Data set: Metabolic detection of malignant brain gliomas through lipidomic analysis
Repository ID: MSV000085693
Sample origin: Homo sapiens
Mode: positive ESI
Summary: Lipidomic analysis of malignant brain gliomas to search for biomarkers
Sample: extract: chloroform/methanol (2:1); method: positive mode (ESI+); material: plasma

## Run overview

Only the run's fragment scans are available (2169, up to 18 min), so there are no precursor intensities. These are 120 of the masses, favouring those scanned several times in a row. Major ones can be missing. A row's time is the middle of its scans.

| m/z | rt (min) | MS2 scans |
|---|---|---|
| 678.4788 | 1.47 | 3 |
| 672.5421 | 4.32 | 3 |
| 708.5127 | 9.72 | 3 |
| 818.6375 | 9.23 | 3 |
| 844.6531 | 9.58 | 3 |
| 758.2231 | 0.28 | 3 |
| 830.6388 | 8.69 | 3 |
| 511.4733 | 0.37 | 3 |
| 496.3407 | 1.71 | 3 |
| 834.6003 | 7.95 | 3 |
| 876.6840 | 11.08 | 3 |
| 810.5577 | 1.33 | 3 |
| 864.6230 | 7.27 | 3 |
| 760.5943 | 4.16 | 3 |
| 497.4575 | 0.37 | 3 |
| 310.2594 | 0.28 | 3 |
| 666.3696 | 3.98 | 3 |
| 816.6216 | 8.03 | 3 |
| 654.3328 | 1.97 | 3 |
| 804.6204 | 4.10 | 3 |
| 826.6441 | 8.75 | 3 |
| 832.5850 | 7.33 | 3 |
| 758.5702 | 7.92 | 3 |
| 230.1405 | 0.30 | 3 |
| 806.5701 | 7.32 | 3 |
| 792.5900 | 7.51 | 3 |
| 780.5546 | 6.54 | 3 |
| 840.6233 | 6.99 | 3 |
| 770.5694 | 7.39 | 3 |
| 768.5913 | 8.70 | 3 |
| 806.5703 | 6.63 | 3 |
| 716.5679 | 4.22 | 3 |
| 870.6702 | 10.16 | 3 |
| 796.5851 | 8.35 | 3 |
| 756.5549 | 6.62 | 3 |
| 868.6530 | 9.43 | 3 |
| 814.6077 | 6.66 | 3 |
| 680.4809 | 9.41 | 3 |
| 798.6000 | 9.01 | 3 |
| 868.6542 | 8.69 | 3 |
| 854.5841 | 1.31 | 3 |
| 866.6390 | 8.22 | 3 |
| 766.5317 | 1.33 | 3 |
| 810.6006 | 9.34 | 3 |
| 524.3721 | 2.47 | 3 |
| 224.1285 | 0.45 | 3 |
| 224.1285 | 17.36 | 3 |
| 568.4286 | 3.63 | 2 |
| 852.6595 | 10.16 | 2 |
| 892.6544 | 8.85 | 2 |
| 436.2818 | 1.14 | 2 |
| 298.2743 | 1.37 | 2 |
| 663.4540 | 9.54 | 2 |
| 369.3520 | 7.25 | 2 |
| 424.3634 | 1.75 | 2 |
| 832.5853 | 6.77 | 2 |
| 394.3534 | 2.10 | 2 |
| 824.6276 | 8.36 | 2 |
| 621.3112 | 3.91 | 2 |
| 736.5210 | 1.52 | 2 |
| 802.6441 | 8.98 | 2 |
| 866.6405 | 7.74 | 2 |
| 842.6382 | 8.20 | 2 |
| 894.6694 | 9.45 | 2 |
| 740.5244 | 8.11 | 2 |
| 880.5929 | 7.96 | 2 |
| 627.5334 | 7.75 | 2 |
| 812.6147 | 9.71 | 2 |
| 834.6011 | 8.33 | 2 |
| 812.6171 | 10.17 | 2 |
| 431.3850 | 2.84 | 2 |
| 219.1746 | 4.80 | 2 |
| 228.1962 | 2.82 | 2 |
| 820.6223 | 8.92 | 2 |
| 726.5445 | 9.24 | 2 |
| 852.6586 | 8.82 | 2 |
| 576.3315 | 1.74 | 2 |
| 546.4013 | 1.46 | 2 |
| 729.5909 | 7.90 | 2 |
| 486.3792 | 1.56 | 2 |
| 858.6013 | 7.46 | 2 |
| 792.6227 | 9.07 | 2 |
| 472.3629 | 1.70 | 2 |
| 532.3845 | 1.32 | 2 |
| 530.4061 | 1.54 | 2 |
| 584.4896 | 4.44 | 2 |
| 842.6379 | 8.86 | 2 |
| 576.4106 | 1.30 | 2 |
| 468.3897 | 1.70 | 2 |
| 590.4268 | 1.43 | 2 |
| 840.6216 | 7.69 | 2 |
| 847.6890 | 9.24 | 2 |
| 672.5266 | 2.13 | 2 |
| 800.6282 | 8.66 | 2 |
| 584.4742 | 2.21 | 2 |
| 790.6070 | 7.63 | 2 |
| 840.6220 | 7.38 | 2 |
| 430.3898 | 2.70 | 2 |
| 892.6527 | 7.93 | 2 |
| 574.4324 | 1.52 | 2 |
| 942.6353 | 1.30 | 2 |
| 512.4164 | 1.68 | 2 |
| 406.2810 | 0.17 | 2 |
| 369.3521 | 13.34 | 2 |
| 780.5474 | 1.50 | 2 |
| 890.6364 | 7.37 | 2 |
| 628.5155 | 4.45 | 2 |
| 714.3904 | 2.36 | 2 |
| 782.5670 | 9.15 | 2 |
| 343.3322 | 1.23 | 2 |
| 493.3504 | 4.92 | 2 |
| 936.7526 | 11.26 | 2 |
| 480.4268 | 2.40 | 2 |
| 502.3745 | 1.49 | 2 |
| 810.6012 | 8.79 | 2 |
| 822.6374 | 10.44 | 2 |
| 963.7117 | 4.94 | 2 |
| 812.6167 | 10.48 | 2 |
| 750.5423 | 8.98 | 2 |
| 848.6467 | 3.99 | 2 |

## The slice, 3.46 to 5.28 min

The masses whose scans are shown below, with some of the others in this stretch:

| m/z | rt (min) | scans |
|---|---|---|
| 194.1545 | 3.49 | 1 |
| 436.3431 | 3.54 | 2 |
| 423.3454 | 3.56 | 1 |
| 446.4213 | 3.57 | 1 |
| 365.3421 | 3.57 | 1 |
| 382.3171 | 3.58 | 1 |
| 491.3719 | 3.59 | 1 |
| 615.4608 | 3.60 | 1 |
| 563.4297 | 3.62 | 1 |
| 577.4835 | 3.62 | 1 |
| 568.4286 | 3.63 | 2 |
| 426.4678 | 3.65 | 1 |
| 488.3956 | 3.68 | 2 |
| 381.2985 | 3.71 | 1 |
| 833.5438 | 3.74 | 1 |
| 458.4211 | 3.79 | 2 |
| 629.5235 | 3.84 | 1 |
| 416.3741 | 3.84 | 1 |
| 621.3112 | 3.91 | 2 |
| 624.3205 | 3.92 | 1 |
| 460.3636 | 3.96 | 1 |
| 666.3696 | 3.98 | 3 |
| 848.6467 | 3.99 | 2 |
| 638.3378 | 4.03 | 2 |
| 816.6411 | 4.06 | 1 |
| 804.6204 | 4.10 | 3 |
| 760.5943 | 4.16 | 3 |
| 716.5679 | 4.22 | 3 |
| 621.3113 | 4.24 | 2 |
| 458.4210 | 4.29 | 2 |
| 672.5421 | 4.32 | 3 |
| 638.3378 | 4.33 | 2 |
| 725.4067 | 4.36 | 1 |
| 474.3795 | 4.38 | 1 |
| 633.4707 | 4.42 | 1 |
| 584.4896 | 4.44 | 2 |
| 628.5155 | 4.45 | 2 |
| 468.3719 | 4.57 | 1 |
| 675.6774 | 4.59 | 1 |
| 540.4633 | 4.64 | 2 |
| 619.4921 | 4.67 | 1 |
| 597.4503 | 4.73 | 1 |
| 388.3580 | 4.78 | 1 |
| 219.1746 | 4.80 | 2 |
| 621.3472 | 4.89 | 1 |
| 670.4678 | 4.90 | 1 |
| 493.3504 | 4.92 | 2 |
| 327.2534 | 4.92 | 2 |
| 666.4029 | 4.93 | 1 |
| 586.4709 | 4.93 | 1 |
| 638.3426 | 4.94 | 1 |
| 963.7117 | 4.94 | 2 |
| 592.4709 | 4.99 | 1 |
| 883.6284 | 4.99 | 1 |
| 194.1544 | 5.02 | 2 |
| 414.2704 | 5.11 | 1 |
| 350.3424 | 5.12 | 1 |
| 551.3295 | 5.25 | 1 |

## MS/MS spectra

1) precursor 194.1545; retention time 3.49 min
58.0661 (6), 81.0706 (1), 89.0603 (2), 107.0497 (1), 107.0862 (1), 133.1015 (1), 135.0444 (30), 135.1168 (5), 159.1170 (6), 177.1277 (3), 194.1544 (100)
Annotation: Likely formula C12H19NO ([M+H]+, ion C12H20NO+).

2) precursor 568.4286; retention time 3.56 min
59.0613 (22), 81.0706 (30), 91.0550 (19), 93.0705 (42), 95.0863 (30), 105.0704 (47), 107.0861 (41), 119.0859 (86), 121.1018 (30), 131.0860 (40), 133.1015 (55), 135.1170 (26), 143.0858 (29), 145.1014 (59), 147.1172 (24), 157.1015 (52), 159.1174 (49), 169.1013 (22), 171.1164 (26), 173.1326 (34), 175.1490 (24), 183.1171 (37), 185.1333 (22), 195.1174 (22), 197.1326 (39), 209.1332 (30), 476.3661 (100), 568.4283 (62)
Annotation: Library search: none. Formula: undetermined. By mass alone: 169.1013 C13H13+, 159.1174 C12H15+, 157.1015 C12H13+, 147.1172 C11H15+, 145.1014 C11H13+, 143.0858 C11H11+, 135.1170 C10H15+, 133.1015 C10H13+, 131.0860 C10H11+, 121.1018 C9H13+, 119.0859 C9H11+, 107.0861 C8H11+, 105.0704 C8H9+, 95.0863 C7H11+, 93.0705 C7H9+, 91.0550 C7H7+, 81.0706 C6H9+.

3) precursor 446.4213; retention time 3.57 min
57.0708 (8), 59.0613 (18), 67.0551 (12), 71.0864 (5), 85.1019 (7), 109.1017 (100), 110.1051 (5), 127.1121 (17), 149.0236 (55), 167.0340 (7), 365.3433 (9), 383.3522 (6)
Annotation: Likely formula C26H52O4 ([M+NH4]+, ion C26H56NO4+). Estimated probability 0.71.
Peak formulas, by exact mass:
m/z 57.0708 C4H9+
m/z 67.0551 C5H7+
m/z 71.0864 C5H11+
m/z 85.1019 C6H13+
m/z 109.1017 C8H13+
m/z 127.1121 C8H15O+
m/z 365.3433 C24H45O2+

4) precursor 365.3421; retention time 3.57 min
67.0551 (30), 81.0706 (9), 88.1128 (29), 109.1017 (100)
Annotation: Ion formula probably C24H45O2+. Another ion of the same compound would help confirm this. Estimated probability 0.57.
Peak formulas, by exact mass:
m/z 67.0551 C5H7+
m/z 81.0706 C6H9+
m/z 109.1017 C8H13+

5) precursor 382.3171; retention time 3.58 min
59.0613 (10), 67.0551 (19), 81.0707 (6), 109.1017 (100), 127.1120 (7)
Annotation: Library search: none. Formula: undetermined. By mass alone: 127.1120 C8H15O+, 109.1017 C8H13+, 81.0707 C6H9+, 67.0551 C5H7+, 59.0613 C2H7N2+.

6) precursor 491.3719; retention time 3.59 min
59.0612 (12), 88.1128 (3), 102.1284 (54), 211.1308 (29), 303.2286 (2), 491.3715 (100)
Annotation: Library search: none. Formula: undetermined. By mass alone: 102.1284 C6H16N+, 59.0612 C2H7N2+.

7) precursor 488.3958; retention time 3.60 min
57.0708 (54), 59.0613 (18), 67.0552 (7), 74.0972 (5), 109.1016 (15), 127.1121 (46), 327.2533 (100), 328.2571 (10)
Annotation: Ion formula probably C27H54NO6+.
Peak formulas, by exact mass:
m/z 57.0708 C4H9+
m/z 67.0552 C5H7+
m/z 109.1016 C8H13+
m/z 127.1121 C8H15O+
m/z 327.2533 C19H35O4+

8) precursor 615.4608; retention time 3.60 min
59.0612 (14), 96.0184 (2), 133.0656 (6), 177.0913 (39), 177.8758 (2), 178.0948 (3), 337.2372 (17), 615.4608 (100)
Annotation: Likely formula C36H64O6 ([M+Na]+, ion C36H64NaO6+). This scan alone may not settle the call. Estimated probability 0.84.
Peak formulas, by exact mass:
m/z 133.0656 C9H9O+
m/z 177.0913 C11H13O2+
m/z 337.2372 C18H34NaO4+
m/z 615.4608 precursor

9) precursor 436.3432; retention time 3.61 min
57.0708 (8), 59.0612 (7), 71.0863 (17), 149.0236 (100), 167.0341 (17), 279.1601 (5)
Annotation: Likely formula C26H42O4 ([M+NH4]+, ion C26H46NO4+). Estimated probability 0.92.
Possible structures for C26H42O4 [M+NH4]+ (probability):
0.11 Dinonyl phthalate, CCCCCCCCCOC(=O)c1ccccc1C(=O)OCCCCCCCCC
0.05 Octyl decyl phthalate, CCCCCCCCCCOC(=O)c1ccccc1C(=O)OCCCCCCCC
0.04 1-O-heptyl 2-O-undecyl benzene-1,2-dicarboxylate, CCCCCCCCCCCOC(=O)c1ccccc1C(=O)OCCCCCCC
0.03 bis(2-ethylheptyl) benzene-1,2-dicarboxylate, CCCCCC(CC)COC(=O)c1ccccc1C(=O)OCC(CC)CCCCC
0.77 none of these
Peak formulas, by exact mass:
m/z 57.0708 C4H9+
m/z 71.0863 C5H11+
m/z 149.0236 C8H5O3+
m/z 167.0341 C8H7O4+
m/z 279.1601 C16H23O4+

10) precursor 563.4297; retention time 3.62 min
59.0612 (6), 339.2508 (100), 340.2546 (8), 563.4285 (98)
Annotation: Ion formula probably C32H60NaO6+. Estimated probability 0.59.
Peak formulas, by exact mass:
m/z 339.2508 C18H36NaO4+
m/z 563.4285 precursor

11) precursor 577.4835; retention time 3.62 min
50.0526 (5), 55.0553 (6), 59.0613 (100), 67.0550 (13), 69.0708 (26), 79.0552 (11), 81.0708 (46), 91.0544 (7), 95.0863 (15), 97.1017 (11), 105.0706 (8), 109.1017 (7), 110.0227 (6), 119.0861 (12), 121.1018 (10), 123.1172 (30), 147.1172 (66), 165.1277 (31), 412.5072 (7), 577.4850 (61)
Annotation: Ion formula probably C36H65O5+. The call may need more than this one scan. Estimated probability 0.77.
Peak formulas, by exact mass:
m/z 55.0553 C4H7+
m/z 67.0550 C5H7+
m/z 69.0708 C5H9+
m/z 79.0552 C6H7+
m/z 81.0708 C6H9+
m/z 91.0544 C7H7+
m/z 95.0863 C7H11+
m/z 97.1017 C7H13+
m/z 105.0706 C8H9+
m/z 109.1017 C8H13+
m/z 119.0861 C9H11+
m/z 121.1018 C9H13+
m/z 123.1172 C9H15+
m/z 147.1172 C11H15+
m/z 165.1277 C11H17O+
m/z 577.4850 precursor

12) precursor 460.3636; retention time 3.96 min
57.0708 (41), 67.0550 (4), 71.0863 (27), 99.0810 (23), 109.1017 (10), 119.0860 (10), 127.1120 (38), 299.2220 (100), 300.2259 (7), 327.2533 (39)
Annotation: Ion formula C25H50NO6+; adduct and structure open. Estimated probability 1.00.
Peak formulas, by exact mass:
m/z 57.0708 C4H9+
m/z 67.0550 C5H7+
m/z 71.0863 C5H11+
m/z 99.0810 C6H11O+
m/z 109.1017 C8H13+
m/z 119.0860 C9H11+
m/z 127.1120 C8H15O+
m/z 299.2220 C17H31O4+
m/z 327.2533 C19H35O4+

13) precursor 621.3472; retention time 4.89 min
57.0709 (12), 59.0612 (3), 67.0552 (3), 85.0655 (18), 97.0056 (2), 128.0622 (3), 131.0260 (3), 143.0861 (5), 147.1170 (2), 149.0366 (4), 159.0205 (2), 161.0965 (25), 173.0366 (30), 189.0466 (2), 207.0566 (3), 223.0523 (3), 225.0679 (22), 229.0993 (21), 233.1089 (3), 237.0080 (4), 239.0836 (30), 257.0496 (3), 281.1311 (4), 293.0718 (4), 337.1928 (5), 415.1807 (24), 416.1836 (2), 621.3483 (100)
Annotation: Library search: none. Formula: undetermined. By mass alone: 147.1170 C11H15+, 143.0861 C11H11+, 85.0655 C5H9O+, 67.0552 C5H7+, 59.0612 C2H7N2+.

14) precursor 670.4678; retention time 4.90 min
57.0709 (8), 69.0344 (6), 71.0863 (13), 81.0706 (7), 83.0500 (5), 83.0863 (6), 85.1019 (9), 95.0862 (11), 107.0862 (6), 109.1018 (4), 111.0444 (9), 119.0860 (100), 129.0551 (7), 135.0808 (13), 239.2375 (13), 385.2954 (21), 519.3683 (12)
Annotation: Likely formula C40H60O7 ([M+NH4]+, ion C40H64NO7+). Estimated probability 0.80.
Peak formulas, by exact mass:
m/z 57.0709 C4H9+
m/z 69.0344 C4H5O+
m/z 71.0863 C5H11+
m/z 81.0706 C6H9+
m/z 83.0500 C5H7O+
m/z 83.0863 C6H11+
m/z 85.1019 C6H13+
m/z 95.0862 C7H11+
m/z 107.0862 C8H11+
m/z 109.1018 C8H13+
m/z 111.0444 C6H7O2+
m/z 119.0860 C9H11+
m/z 129.0551 C6H9O3+
m/z 135.0808 C9H11O+
m/z 239.2375 C16H31O+
m/z 385.2954 C22H41O5+

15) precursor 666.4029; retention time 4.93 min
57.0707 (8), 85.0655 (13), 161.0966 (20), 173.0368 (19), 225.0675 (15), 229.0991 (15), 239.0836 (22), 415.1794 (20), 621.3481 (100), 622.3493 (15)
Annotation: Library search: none. Formula: undetermined. Precursor loses C2H7N to 621.3481. By mass alone: 85.0655 C5H9O+, 57.0707 C4H9+.

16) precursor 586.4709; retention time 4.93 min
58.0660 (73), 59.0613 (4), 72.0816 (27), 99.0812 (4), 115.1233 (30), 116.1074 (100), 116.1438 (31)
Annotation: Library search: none. Formula: undetermined. By mass alone: 116.1438 C7H18N+, 116.1074 C6H14NO+, 115.1233 C6H15N2+, 72.0816 C4H10N+.

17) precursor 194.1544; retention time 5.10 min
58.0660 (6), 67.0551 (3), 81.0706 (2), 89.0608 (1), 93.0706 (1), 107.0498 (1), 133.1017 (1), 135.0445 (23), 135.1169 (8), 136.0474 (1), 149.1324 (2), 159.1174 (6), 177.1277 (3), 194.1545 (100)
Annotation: Likely formula C12H19NO ([M+H]+, ion C12H20NO+). Estimated probability 0.73.
Peak formulas, by exact mass:
m/z 58.0660 C3H8N+
m/z 67.0551 C5H7+
m/z 81.0706 C6H9+
m/z 93.0706 C7H9+
m/z 107.0498 C7H7O+
m/z 133.1017 C10H13+
m/z 135.1169 C10H15+
m/z 149.1324 C11H17+
m/z 159.1174 C12H15+
m/z 177.1277 C12H17O+
m/z 194.1545 precursor

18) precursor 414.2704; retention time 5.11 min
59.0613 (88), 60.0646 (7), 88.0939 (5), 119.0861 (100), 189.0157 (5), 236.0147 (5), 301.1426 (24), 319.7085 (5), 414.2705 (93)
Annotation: [M+Na]+ of C24H38O4; a weak lead is Diisooctyl phthalate, CC(C)CCCCCOC(=O)c1ccccc1C(=O)OCCCCCC(C)C or something close to it. The selected precursor is its M+1 isotope peak. Estimated probability 0.54.

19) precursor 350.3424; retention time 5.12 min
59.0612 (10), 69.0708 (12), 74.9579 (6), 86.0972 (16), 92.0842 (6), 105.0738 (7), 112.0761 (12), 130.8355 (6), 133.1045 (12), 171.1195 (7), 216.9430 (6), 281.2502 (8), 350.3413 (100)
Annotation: Likely formula C23H43NO ([M+H]+, ion C23H44NO+).

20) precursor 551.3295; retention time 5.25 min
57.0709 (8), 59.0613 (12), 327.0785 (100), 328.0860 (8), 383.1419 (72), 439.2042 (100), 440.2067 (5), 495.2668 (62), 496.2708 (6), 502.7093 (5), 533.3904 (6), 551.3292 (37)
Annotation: Tentatively bis(2,4-ditert-butylphenyl) phenyl phosphate, CC(C)(C)c1ccc(OP(=O)(Oc2ccccc2)Oc2ccc(C(C)(C)C)cc2C(C)(C)C)c(C(C)(C)C)c1 (C34H47O4P, [M+H]+). Estimated probability 0.69.
Possible structures for C34H47O4P [M+H]+ (probability):
0.69 bis(2,4-ditert-butylphenyl) phenyl phosphate, CC(C)(C)c1ccc(OP(=O)(Oc2ccccc2)Oc2ccc(C(C)(C)C)cc2C(C)(C)C)c(C(C)(C)C)c1
0.31 none of these
Peak formulas, by exact mass:
m/z 57.0709 C4H9+
m/z 327.0785 C18H16O4P+
m/z 383.1419 C22H24O4P+
m/z 439.2042 C26H32O4P+
m/z 495.2668 C30H40O4P+
m/z 551.3292 precursor

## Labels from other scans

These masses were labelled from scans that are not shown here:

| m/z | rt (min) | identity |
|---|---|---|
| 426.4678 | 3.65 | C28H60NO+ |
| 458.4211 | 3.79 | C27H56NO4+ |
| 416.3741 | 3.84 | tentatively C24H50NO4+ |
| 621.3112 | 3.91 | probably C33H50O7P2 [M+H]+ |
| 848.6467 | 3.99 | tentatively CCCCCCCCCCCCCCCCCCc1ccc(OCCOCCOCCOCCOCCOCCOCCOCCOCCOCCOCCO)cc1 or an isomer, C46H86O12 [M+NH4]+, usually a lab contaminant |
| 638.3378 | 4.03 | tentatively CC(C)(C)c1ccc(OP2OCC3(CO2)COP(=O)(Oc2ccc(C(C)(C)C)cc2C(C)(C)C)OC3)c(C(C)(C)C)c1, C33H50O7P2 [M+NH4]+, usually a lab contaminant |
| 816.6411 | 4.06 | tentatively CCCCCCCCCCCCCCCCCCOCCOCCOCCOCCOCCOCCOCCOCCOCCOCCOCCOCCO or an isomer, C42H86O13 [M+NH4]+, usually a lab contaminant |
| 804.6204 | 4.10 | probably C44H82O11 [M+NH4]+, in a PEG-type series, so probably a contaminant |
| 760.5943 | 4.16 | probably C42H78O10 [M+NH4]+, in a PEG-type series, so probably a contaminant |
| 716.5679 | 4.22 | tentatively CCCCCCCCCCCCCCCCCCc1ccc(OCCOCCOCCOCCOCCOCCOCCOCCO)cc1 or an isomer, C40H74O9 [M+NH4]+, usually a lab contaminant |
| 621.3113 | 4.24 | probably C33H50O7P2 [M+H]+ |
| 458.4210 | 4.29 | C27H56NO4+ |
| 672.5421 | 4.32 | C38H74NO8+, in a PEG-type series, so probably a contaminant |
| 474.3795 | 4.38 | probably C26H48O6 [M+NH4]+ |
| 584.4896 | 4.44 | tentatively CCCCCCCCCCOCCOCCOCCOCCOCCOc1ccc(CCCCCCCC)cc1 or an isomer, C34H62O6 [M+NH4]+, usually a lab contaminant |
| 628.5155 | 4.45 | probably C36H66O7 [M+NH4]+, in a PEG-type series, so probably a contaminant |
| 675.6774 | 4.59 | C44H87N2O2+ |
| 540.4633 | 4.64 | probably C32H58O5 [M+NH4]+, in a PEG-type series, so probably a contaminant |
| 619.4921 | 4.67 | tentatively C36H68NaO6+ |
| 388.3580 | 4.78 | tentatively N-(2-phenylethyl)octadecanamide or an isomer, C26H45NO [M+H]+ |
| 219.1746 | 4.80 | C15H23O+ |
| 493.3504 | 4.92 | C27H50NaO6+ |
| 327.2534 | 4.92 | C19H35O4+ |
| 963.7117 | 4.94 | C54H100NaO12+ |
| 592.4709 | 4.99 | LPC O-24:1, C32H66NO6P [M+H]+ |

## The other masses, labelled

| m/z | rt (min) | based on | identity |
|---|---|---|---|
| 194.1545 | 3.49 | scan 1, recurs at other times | probably C12H19NO [M+H]+ (perhaps background, or a peak's tail) |
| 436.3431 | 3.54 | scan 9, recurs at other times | probably C26H42O4 [M+NH4]+ (perhaps background, or a peak's tail) |
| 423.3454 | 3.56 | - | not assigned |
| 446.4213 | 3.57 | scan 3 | probably C26H52O4 [M+NH4]+ |
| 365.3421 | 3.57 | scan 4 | tentatively C24H45O2+ |
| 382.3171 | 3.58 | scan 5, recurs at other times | not assigned (perhaps background, or a peak's tail) |
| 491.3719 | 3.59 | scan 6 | not assigned |
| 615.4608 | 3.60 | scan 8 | probably C36H64O6 [M+Na]+ |
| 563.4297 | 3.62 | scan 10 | tentatively C32H60NaO6+ |
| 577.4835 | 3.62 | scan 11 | tentatively C36H65O5+ |
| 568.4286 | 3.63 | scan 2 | not assigned |
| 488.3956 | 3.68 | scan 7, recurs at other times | tentatively C27H54NO6+ (perhaps background, or a peak's tail) |
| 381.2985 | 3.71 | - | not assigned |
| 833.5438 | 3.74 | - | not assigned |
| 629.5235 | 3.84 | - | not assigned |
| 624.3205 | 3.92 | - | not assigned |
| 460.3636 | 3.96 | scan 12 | C25H50NO6+ |
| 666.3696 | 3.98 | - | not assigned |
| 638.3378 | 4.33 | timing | probably [M+NH4]+ of the molecule that gives 621.3113 (C33H50O7P2) |
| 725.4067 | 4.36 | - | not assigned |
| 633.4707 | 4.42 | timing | probably [M+Na]+ of the molecule that gives 628.5155 (C36H66O7), in a PEG-type series, so probably a contaminant |
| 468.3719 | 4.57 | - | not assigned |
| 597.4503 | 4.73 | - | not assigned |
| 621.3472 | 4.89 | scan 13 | not assigned |
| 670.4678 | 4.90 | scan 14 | probably C40H60O7 [M+NH4]+ |
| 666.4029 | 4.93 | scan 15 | not assigned |
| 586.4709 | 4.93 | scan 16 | not assigned |
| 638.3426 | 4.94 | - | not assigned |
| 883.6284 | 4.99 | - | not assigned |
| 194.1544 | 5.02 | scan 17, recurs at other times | probably C12H19NO [M+H]+ (perhaps background, or a peak's tail) |
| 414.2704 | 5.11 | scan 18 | perhaps an isotope peak of C24H38NaO4+ |
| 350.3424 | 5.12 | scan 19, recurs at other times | probably C23H43NO [M+H]+ (perhaps background, or a peak's tail) |
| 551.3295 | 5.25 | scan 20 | tentatively bis(2,4-ditert-butylphenyl) phenyl phosphate, C34H47O4P [M+H]+, usually a lab contaminant |

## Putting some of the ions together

- At 4.24 min, 2 masses probably come from one molecule, C33H50O7P2: 621.3113 [M+H]+ and 638.3378 [M+NH4]+.
- At 4.45 min, 2 masses probably come from one molecule, C36H66O7, in a PEG-type series, so probably a contaminant: 628.5155 [M+NH4]+ and 633.4707 [M+Na]+.